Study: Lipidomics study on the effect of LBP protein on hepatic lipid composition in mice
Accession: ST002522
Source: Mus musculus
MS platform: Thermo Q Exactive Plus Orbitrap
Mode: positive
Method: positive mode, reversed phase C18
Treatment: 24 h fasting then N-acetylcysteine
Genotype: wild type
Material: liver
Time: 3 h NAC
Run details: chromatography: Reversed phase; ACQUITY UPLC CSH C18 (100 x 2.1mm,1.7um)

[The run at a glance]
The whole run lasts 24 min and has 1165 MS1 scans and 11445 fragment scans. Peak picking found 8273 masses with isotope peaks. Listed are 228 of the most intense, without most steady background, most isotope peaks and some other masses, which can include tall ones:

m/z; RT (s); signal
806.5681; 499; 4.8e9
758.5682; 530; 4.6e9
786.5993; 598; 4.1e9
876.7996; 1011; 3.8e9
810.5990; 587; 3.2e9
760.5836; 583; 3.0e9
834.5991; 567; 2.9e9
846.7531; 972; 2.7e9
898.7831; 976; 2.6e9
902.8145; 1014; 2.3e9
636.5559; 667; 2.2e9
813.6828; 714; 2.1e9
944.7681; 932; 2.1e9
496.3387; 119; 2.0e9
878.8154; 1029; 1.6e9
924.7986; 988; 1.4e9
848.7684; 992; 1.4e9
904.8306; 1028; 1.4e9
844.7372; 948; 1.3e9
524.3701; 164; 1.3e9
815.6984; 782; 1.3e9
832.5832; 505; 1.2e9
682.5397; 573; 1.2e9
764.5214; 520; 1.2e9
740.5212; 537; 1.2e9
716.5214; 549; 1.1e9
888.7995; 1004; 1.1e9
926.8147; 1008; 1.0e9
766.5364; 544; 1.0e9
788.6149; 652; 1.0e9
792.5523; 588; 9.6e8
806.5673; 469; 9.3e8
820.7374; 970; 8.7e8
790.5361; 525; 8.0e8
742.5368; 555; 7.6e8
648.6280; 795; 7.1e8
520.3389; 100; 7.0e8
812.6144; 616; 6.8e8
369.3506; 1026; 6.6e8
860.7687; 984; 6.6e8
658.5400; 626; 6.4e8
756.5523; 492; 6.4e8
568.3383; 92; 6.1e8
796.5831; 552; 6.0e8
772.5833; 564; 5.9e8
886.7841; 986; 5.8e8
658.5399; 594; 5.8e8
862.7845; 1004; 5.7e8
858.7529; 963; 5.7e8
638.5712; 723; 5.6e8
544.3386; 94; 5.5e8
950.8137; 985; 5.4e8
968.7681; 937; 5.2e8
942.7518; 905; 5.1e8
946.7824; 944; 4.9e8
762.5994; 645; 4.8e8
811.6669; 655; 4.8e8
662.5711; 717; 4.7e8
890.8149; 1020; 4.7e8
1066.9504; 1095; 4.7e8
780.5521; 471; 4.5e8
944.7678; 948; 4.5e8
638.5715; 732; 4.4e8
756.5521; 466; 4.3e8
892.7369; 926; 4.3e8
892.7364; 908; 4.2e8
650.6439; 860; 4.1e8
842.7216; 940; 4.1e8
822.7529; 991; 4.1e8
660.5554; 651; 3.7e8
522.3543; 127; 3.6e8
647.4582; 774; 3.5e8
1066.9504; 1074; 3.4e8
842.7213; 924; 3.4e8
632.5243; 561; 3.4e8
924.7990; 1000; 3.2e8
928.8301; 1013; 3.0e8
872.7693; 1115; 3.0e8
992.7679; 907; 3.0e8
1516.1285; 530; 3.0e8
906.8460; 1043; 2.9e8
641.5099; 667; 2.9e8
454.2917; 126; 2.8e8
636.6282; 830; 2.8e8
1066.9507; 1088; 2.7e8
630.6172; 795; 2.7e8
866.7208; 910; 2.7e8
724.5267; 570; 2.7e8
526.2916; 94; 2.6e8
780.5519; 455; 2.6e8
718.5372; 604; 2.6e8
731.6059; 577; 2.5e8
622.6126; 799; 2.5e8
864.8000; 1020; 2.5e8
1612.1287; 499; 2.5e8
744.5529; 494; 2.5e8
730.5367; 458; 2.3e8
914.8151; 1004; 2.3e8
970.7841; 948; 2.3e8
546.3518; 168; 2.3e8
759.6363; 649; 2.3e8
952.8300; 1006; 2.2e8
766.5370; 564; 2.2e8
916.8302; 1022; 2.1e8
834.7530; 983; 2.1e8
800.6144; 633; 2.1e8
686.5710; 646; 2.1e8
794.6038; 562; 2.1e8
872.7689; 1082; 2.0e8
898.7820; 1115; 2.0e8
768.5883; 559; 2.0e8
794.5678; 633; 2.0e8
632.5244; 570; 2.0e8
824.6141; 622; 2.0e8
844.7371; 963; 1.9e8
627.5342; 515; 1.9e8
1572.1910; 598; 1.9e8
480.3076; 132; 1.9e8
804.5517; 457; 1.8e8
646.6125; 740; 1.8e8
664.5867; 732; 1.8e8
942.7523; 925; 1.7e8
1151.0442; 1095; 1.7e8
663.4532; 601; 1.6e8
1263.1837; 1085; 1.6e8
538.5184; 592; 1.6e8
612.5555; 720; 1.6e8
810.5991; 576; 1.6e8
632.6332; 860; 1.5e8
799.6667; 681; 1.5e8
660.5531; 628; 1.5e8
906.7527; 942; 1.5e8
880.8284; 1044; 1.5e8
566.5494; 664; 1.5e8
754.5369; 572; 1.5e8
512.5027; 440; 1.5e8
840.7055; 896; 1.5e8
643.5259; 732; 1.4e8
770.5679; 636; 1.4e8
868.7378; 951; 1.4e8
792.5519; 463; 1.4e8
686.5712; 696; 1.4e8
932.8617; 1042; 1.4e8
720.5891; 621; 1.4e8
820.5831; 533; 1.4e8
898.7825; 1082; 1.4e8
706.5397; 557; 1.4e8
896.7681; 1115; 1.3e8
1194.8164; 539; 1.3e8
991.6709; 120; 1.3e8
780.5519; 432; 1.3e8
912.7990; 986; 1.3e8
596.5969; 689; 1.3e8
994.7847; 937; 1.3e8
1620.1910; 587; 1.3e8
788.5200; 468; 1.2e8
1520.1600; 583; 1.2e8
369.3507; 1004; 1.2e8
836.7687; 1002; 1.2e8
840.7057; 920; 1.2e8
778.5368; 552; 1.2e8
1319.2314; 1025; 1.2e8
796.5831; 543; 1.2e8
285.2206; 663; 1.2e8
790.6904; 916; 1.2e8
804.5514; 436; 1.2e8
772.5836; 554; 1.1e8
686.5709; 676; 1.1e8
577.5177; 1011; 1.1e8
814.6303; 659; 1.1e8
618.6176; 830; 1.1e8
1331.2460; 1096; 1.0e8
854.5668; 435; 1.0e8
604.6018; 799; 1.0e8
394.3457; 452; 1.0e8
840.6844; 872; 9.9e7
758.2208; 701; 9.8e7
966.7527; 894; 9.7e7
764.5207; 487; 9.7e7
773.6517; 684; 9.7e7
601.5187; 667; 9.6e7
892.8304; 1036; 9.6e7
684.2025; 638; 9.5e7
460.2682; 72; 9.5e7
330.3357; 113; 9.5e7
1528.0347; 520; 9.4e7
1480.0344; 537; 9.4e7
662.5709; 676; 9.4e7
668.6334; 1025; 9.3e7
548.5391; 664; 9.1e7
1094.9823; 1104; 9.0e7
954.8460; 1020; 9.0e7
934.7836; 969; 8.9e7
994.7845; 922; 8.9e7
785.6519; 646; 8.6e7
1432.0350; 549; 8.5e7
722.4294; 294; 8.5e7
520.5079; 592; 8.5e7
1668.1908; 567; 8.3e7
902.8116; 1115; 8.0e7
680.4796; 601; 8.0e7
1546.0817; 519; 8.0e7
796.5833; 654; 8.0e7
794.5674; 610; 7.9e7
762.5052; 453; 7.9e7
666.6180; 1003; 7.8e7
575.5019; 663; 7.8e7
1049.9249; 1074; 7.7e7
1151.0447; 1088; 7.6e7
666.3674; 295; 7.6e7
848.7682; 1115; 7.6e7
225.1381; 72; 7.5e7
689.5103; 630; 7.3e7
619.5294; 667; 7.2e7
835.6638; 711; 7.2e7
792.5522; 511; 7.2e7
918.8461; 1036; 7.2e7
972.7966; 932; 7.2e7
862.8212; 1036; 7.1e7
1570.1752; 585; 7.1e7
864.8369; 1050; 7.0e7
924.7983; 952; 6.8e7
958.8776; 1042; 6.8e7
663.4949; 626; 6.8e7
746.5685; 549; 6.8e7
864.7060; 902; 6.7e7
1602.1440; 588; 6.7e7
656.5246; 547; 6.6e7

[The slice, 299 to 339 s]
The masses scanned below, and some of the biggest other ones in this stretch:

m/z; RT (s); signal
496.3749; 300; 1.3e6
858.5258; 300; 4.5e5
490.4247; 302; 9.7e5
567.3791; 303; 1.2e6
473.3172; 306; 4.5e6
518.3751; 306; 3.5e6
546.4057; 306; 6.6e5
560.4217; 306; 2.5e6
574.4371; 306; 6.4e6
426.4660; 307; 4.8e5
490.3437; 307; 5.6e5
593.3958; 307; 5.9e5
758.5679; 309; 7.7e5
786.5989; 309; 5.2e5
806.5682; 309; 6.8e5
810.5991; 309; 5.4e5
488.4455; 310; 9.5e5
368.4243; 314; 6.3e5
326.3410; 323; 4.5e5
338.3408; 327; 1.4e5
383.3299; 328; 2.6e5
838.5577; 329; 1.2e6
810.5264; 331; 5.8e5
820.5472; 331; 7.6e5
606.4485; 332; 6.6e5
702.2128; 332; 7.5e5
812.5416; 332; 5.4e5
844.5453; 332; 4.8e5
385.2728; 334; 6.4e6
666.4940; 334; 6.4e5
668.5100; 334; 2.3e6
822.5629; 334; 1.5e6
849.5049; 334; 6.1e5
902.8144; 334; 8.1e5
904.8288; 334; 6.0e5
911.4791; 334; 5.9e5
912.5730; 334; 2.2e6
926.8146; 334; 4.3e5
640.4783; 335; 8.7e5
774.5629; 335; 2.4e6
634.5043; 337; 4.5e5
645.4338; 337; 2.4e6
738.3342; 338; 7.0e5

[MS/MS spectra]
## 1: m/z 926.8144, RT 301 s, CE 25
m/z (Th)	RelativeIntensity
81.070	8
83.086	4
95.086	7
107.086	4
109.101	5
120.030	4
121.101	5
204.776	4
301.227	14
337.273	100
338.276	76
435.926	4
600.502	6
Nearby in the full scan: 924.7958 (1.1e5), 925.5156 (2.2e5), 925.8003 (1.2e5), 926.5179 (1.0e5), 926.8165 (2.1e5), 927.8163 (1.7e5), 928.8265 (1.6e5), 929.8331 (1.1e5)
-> Best ion formula, uncertain: C59H108NO6+.

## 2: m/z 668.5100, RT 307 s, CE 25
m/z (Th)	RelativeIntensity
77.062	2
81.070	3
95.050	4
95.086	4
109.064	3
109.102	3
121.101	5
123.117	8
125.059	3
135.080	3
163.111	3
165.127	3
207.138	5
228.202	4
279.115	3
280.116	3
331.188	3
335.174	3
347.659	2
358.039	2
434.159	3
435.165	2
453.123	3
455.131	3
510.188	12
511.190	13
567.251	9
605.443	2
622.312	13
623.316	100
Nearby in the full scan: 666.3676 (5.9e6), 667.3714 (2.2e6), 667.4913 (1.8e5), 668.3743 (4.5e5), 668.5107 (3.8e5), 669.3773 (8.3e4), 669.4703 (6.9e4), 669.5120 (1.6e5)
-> Fragments with one fitting formula: 123.117 C9H15+, 121.101 C9H13+. The spectrum may be mixed.

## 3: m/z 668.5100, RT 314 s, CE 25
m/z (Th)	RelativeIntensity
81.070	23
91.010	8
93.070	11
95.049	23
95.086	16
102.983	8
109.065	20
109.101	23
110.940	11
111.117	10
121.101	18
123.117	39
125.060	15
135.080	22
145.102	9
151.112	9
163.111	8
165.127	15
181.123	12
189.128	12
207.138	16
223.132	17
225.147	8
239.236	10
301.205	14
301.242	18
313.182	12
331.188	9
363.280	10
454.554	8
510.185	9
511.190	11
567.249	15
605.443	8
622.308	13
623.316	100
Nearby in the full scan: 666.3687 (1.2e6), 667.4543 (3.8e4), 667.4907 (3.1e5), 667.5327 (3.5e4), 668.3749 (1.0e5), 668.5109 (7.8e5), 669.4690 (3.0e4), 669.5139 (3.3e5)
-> Fragments with one fitting formula: 151.112 C10H15O+, 145.102 C11H13+, 125.060 C7H9O2+, 123.117 C9H15+, 121.101 C9H13+, 111.117 C8H15+, 109.101 C8H13+, 109.065 C7H9O+, 95.086 C7H11+, 93.070 C7H9+, 81.070 C6H9+.

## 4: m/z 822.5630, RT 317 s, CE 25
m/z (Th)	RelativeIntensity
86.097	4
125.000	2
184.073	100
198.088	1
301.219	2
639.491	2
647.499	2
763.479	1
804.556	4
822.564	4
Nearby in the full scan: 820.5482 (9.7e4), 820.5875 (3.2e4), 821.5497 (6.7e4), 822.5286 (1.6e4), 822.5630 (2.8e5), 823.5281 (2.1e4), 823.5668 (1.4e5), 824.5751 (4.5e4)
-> Likely formula C46H80NO9P ([M+H]+, ion C46H81NO9P+). Likely class: Glycerophospholipids.
Peaks:
  822.564 precursor
  184.073 C5H15NO4P+
  86.097 C5H12N+

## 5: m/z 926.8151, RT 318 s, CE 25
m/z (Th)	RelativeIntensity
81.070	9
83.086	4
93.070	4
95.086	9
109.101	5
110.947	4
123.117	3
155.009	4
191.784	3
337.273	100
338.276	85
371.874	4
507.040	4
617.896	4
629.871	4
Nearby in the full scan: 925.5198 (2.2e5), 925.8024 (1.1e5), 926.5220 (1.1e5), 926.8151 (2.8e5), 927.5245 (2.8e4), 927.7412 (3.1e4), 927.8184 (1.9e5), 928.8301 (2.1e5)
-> Ion formula C59H108NO6+; adduct and structure open. A better scan would help confirm this.

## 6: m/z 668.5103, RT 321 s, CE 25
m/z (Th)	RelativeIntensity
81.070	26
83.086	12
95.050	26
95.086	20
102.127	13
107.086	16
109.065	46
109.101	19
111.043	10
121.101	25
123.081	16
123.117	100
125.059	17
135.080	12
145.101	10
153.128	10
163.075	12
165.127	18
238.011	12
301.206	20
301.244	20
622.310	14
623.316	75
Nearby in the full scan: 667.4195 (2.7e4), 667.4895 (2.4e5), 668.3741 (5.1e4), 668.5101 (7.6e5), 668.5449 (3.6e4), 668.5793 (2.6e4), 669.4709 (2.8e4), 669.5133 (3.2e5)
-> Fragments with one fitting formula: 123.117 C9H15+, 123.081 C8H11O+, 121.101 C9H13+, 109.101 C8H13+, 107.086 C8H11+, 102.127 C6H16N+, 95.086 C7H11+, 95.050 C6H7O+, 83.086 C6H11+, 81.070 C6H9+.

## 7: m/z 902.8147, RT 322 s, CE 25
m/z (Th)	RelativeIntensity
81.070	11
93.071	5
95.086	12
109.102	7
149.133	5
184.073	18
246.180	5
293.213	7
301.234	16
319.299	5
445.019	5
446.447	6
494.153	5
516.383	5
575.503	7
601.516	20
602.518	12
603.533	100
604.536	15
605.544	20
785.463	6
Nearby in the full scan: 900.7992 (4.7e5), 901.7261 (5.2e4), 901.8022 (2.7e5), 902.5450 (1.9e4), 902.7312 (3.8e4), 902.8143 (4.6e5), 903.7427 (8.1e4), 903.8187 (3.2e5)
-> [M+NH4]+ of TG 54:3, C57H104O6 (rule-based lipid annotation).
Peaks:
  602.518 C38H68NO4+
  575.503 C37H67O4+
  319.299 C22H39O+
  149.133 C11H17+
  109.102 C8H13+
  95.086 C7H11+
  93.071 C7H9+
  81.070 C6H9+

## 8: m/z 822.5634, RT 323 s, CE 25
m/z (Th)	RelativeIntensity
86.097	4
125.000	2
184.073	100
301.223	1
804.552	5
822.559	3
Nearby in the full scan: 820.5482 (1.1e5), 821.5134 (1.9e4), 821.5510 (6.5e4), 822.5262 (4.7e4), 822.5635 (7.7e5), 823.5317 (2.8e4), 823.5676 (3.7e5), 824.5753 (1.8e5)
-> Probably PC 38:6;O, C46H80NO9P, as [M+H]+.
Peaks:
  822.559 precursor
  804.552 C46H79NO8P+ (loss of H2O)
  184.073 C5H15NO4P+
  86.097 C5H12N+

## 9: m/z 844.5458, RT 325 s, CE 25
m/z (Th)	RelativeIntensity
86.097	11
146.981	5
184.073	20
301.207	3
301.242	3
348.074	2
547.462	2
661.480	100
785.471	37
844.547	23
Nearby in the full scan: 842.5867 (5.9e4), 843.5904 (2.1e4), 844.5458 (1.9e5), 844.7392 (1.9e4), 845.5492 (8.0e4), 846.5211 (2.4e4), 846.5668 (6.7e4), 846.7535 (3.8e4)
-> Appears at about the same time as scan 8, and together they fit one molecule, C46H80NO9P, as [M+H]+ there and [M+Na]+ here. Probably PC 38:6;O, C46H80NO9P, as [M+Na]+.
Peaks:
  844.547 precursor
  785.471 C43H71NaO9P+ (loss of C3H9N)
  146.981 C2H5NaO4P+
  86.097 C5H12N+

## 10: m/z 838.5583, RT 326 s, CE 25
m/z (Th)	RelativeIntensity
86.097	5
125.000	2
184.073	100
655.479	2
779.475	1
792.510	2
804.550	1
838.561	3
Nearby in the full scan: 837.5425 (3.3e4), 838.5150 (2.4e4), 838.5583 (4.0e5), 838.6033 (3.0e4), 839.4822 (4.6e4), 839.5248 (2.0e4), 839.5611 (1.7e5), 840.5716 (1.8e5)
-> Ion formula C46H81NO10P+; adduct and structure open. Likely class: Glycerophospholipids.
Peaks:
  838.561 precursor
  184.073 C5H15NO4P+
  86.097 C5H12N+

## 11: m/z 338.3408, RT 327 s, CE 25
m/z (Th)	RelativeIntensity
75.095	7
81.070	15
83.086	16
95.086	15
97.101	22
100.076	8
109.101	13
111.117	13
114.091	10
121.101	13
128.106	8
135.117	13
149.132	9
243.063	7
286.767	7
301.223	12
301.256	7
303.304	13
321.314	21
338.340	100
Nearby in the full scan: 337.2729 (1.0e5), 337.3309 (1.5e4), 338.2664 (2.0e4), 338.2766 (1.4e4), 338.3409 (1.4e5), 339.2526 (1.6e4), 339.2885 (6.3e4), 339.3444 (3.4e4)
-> Likely formula C22H43NO ([M+H]+, ion C22H44NO+). Likely class: Fatty Acyls.
Peaks:
  338.340 precursor
  303.304 C22H39+ (loss of H2O + NH3)
  149.132 C11H17+
  135.117 C10H15+
  121.101 C9H13+
  114.091 C6H12NO+
  111.117 C8H15+
  109.101 C8H13+
  100.076 C5H10NO+
  97.101 C7H13+
  95.086 C7H11+
  83.086 C6H11+
  81.070 C6H9+

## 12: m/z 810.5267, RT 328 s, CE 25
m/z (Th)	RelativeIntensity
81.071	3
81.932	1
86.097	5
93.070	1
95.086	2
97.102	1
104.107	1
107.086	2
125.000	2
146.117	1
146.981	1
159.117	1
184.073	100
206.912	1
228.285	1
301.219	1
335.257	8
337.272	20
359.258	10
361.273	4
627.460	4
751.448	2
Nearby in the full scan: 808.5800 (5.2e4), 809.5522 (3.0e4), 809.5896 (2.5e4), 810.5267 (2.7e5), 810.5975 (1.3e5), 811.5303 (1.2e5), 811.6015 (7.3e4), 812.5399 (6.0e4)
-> Likely formula C44H76NO10P ([M+H]+, ion C44H77NO10P+). Likely class: Glycerophospholipids.
Peaks:
  627.460 C32H68O9P+ (loss of C12H9NO)
  359.258 C23H35O3+
  184.073 C5H15NO4P+
  86.097 C5H12N+

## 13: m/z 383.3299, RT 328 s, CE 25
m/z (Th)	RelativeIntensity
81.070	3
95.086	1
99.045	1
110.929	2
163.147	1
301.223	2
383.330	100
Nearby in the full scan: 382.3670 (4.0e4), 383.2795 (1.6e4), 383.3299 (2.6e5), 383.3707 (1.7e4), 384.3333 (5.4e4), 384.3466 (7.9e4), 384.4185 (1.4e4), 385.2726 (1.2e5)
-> Ion formula C27H43O+; adduct and structure open. A better scan would help confirm this.

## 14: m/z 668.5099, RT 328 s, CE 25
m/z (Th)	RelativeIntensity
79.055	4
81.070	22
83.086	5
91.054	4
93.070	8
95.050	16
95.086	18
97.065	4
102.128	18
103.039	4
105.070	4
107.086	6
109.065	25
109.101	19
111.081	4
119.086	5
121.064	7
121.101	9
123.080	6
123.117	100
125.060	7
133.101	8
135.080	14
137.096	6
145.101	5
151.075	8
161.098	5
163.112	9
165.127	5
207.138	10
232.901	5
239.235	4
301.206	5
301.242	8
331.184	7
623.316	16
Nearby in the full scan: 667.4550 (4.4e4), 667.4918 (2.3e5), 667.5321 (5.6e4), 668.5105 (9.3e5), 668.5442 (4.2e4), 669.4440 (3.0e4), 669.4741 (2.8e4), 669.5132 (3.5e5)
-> Formula candidates: C38H70NO8+, score 0.60. The first would be C38H69NO8 as [M+H]+. If C38H70NO8+: fragment formulas: 207.138 C13H19O2+, 165.127 C11H17O+, 163.112 C11H15O+, 151.075 C9H11O2+, 145.101 C11H13+, 137.096 C9H13O+, 135.080 C9H11O+, 133.101 C10H13+, 125.060 C7H9O2+, 123.117 C9H15+, 123.080 C8H11O+, 121.101 C9H13+, 121.064 C8H9O+, 119.086 C9H11+, 109.101 C8H13+, 109.065 C7H9O+, 107.086 C8H11+, 105.070 C8H9+, 102.128 C6H16N+, 97.065 C6H9O+, 95.086 C7H11+, 95.050 C6H7O+, 93.070 C7H9+, 91.054 C7H7+, 83.086 C6H11+, 81.070 C6H9+, 79.055 C6H7+.

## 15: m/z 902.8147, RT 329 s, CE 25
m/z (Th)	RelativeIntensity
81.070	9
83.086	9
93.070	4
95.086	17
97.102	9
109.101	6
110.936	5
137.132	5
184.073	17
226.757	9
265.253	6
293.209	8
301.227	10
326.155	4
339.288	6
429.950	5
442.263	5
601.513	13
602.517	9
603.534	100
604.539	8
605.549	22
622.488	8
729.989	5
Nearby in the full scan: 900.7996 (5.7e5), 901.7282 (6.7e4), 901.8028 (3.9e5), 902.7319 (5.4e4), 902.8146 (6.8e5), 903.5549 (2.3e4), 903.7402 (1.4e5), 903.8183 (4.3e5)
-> Level 3: TG 54:3 | C57H104O6 | [M+NH4]+. Sum composition; the individual chains are not resolved.
Peaks:
  603.534 C39H71O4+
  602.517 C38H68NO4+
  265.253 C18H33O+
  137.132 C10H17+
  109.101 C8H13+
  97.102 C7H13+
  95.086 C7H11+
  93.070 C7H9+
  83.086 C6H11+
  81.070 C6H9+

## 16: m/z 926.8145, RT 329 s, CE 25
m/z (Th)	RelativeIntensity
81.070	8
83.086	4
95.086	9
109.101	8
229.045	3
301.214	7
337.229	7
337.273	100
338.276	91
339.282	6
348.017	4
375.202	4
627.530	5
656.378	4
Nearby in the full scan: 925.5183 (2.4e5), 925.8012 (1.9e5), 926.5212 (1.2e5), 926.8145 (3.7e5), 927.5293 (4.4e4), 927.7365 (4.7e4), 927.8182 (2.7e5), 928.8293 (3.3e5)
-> Likely formula C59H104O6 ([M+NH4]+, ion C59H108NO6+). Likely class: Glycerolipids.
Peaks:
  337.273 C21H37O3+
  109.101 C8H13+
  95.086 C7H11+
  81.070 C6H9+

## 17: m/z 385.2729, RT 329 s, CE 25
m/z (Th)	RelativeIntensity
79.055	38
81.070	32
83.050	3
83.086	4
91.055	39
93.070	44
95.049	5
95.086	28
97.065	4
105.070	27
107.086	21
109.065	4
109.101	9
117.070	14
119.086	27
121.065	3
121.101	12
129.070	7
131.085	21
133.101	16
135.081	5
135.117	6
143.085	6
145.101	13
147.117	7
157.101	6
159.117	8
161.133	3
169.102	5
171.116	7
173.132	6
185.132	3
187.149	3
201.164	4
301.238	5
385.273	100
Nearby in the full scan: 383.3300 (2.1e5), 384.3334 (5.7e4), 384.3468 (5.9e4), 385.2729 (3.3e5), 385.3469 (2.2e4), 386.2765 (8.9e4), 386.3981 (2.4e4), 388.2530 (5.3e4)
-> Ion formula C25H37O3+; adduct and structure open.
Peaks:
  385.273 precursor
  201.164 C15H21+ (loss of C10H16O3)
  187.149 C14H19+ (loss of C11H18O3)
  185.132 C14H17+
  171.116 C13H15+
  169.102 C13H13+
  161.133 C12H17+
  159.117 C12H15+
  157.101 C12H13+
  147.117 C11H15+
  145.101 C11H13+
  143.085 C11H11+
  135.117 C10H15+
  135.081 C9H11O+
  133.101 C10H13+
  131.085 C10H11+
  129.070 C10H9+
  121.101 C9H13+
  121.065 C8H9O+
  119.086 C9H11+
  117.070 C9H9+
  109.101 C8H13+
  109.065 C7H9O+
  107.086 C8H11+
  105.070 C8H9+
  97.065 C6H9O+
  95.086 C7H11+
  95.049 C6H7O+
  93.070 C7H9+
  91.055 C7H7+
  83.086 C6H11+
  83.050 C5H7O+
  81.070 C6H9+
  79.055 C6H7+

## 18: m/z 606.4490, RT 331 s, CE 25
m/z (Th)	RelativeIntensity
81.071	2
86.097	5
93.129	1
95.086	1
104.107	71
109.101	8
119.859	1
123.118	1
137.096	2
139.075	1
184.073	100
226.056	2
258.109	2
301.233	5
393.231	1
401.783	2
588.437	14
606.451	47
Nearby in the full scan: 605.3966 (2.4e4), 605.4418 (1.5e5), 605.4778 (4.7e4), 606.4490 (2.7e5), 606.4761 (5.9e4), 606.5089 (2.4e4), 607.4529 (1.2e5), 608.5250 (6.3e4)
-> LPC 24:1, C32H64NO7P, [M+H]+; lysophosphatidylcholine by its class-specific fragments. Double-bond position and branching are not determined.
Peaks:
  606.451 precursor
  184.073 C5H15NO4P+
  109.101 C8H13+
  104.107 C5H14NO+
  86.097 C5H12N+

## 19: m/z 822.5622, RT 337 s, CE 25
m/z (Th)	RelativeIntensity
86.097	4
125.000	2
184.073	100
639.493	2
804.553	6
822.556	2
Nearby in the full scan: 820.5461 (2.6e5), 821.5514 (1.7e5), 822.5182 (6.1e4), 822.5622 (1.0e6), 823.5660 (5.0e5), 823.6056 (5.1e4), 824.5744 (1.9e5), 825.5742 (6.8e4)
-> Probably PC 38:6;O, C46H80NO9P, as [M+H]+.
Peaks:
  804.553 C46H79NO8P+ (loss of H2O)
  184.073 C5H15NO4P+
  86.097 C5H12N+

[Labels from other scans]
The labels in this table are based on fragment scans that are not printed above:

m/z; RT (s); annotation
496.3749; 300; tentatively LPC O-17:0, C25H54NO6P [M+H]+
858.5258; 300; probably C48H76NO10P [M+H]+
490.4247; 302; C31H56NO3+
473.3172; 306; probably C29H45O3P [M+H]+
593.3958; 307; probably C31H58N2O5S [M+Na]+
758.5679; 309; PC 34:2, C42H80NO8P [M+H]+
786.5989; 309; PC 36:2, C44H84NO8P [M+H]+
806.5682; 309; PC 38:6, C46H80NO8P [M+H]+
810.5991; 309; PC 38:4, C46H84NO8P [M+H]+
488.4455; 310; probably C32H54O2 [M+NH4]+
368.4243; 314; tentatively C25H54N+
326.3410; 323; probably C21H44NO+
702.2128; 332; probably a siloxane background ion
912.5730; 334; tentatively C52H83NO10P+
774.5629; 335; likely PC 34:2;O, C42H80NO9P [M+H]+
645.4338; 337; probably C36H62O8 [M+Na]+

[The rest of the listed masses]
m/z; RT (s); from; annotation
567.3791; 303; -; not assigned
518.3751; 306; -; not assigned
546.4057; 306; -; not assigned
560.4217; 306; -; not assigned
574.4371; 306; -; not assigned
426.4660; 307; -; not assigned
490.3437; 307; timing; probably [M+NH4]+ of the molecule that gives 473.3172 (C29H45O3P)
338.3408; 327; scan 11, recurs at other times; probably C22H43NO [M+H]+ (perhaps background, or a peak's tail)
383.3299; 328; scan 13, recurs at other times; probably C27H43O+ (perhaps background, or a peak's tail)
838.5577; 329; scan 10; C46H81NO10P+
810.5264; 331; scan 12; probably C44H76NO10P [M+H]+
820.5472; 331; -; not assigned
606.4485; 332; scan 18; LPC 24:1, C32H64NO7P [M+H]+
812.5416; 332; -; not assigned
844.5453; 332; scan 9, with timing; probably [M+Na]+ of the molecule that gives 822.5629 (likely PC 38:6;O)
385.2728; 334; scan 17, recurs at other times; C25H37O3+ (perhaps background, or a peak's tail)
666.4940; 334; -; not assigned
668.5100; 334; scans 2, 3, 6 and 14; not assigned
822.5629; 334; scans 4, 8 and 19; likely PC 38:6;O, C46H80NO9P [M+H]+
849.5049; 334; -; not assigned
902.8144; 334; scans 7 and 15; TG 54:3, C57H104O6 [M+NH4]+
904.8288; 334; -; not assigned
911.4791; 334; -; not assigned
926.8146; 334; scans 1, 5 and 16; probably C59H104O6 [M+NH4]+
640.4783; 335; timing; probably [M+NH4]+ of the molecule that gives 645.4338 (C36H62O8)
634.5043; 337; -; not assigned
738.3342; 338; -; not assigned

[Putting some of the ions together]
- At 306 s, 2 masses probably come from one molecule, C29H45O3P: 473.3172 [M+H]+ and 490.3437 [M+NH4]+.
- At 334 s, 2 masses probably come from one molecule, likely PC 38:6;O (C46H80NO9P): 822.5629 [M+H]+ and 844.5453 [M+Na]+.
- At 337 s, 2 masses probably come from one molecule, C36H62O8: 645.4338 [M+Na]+ and 640.4783 [M+NH4]+.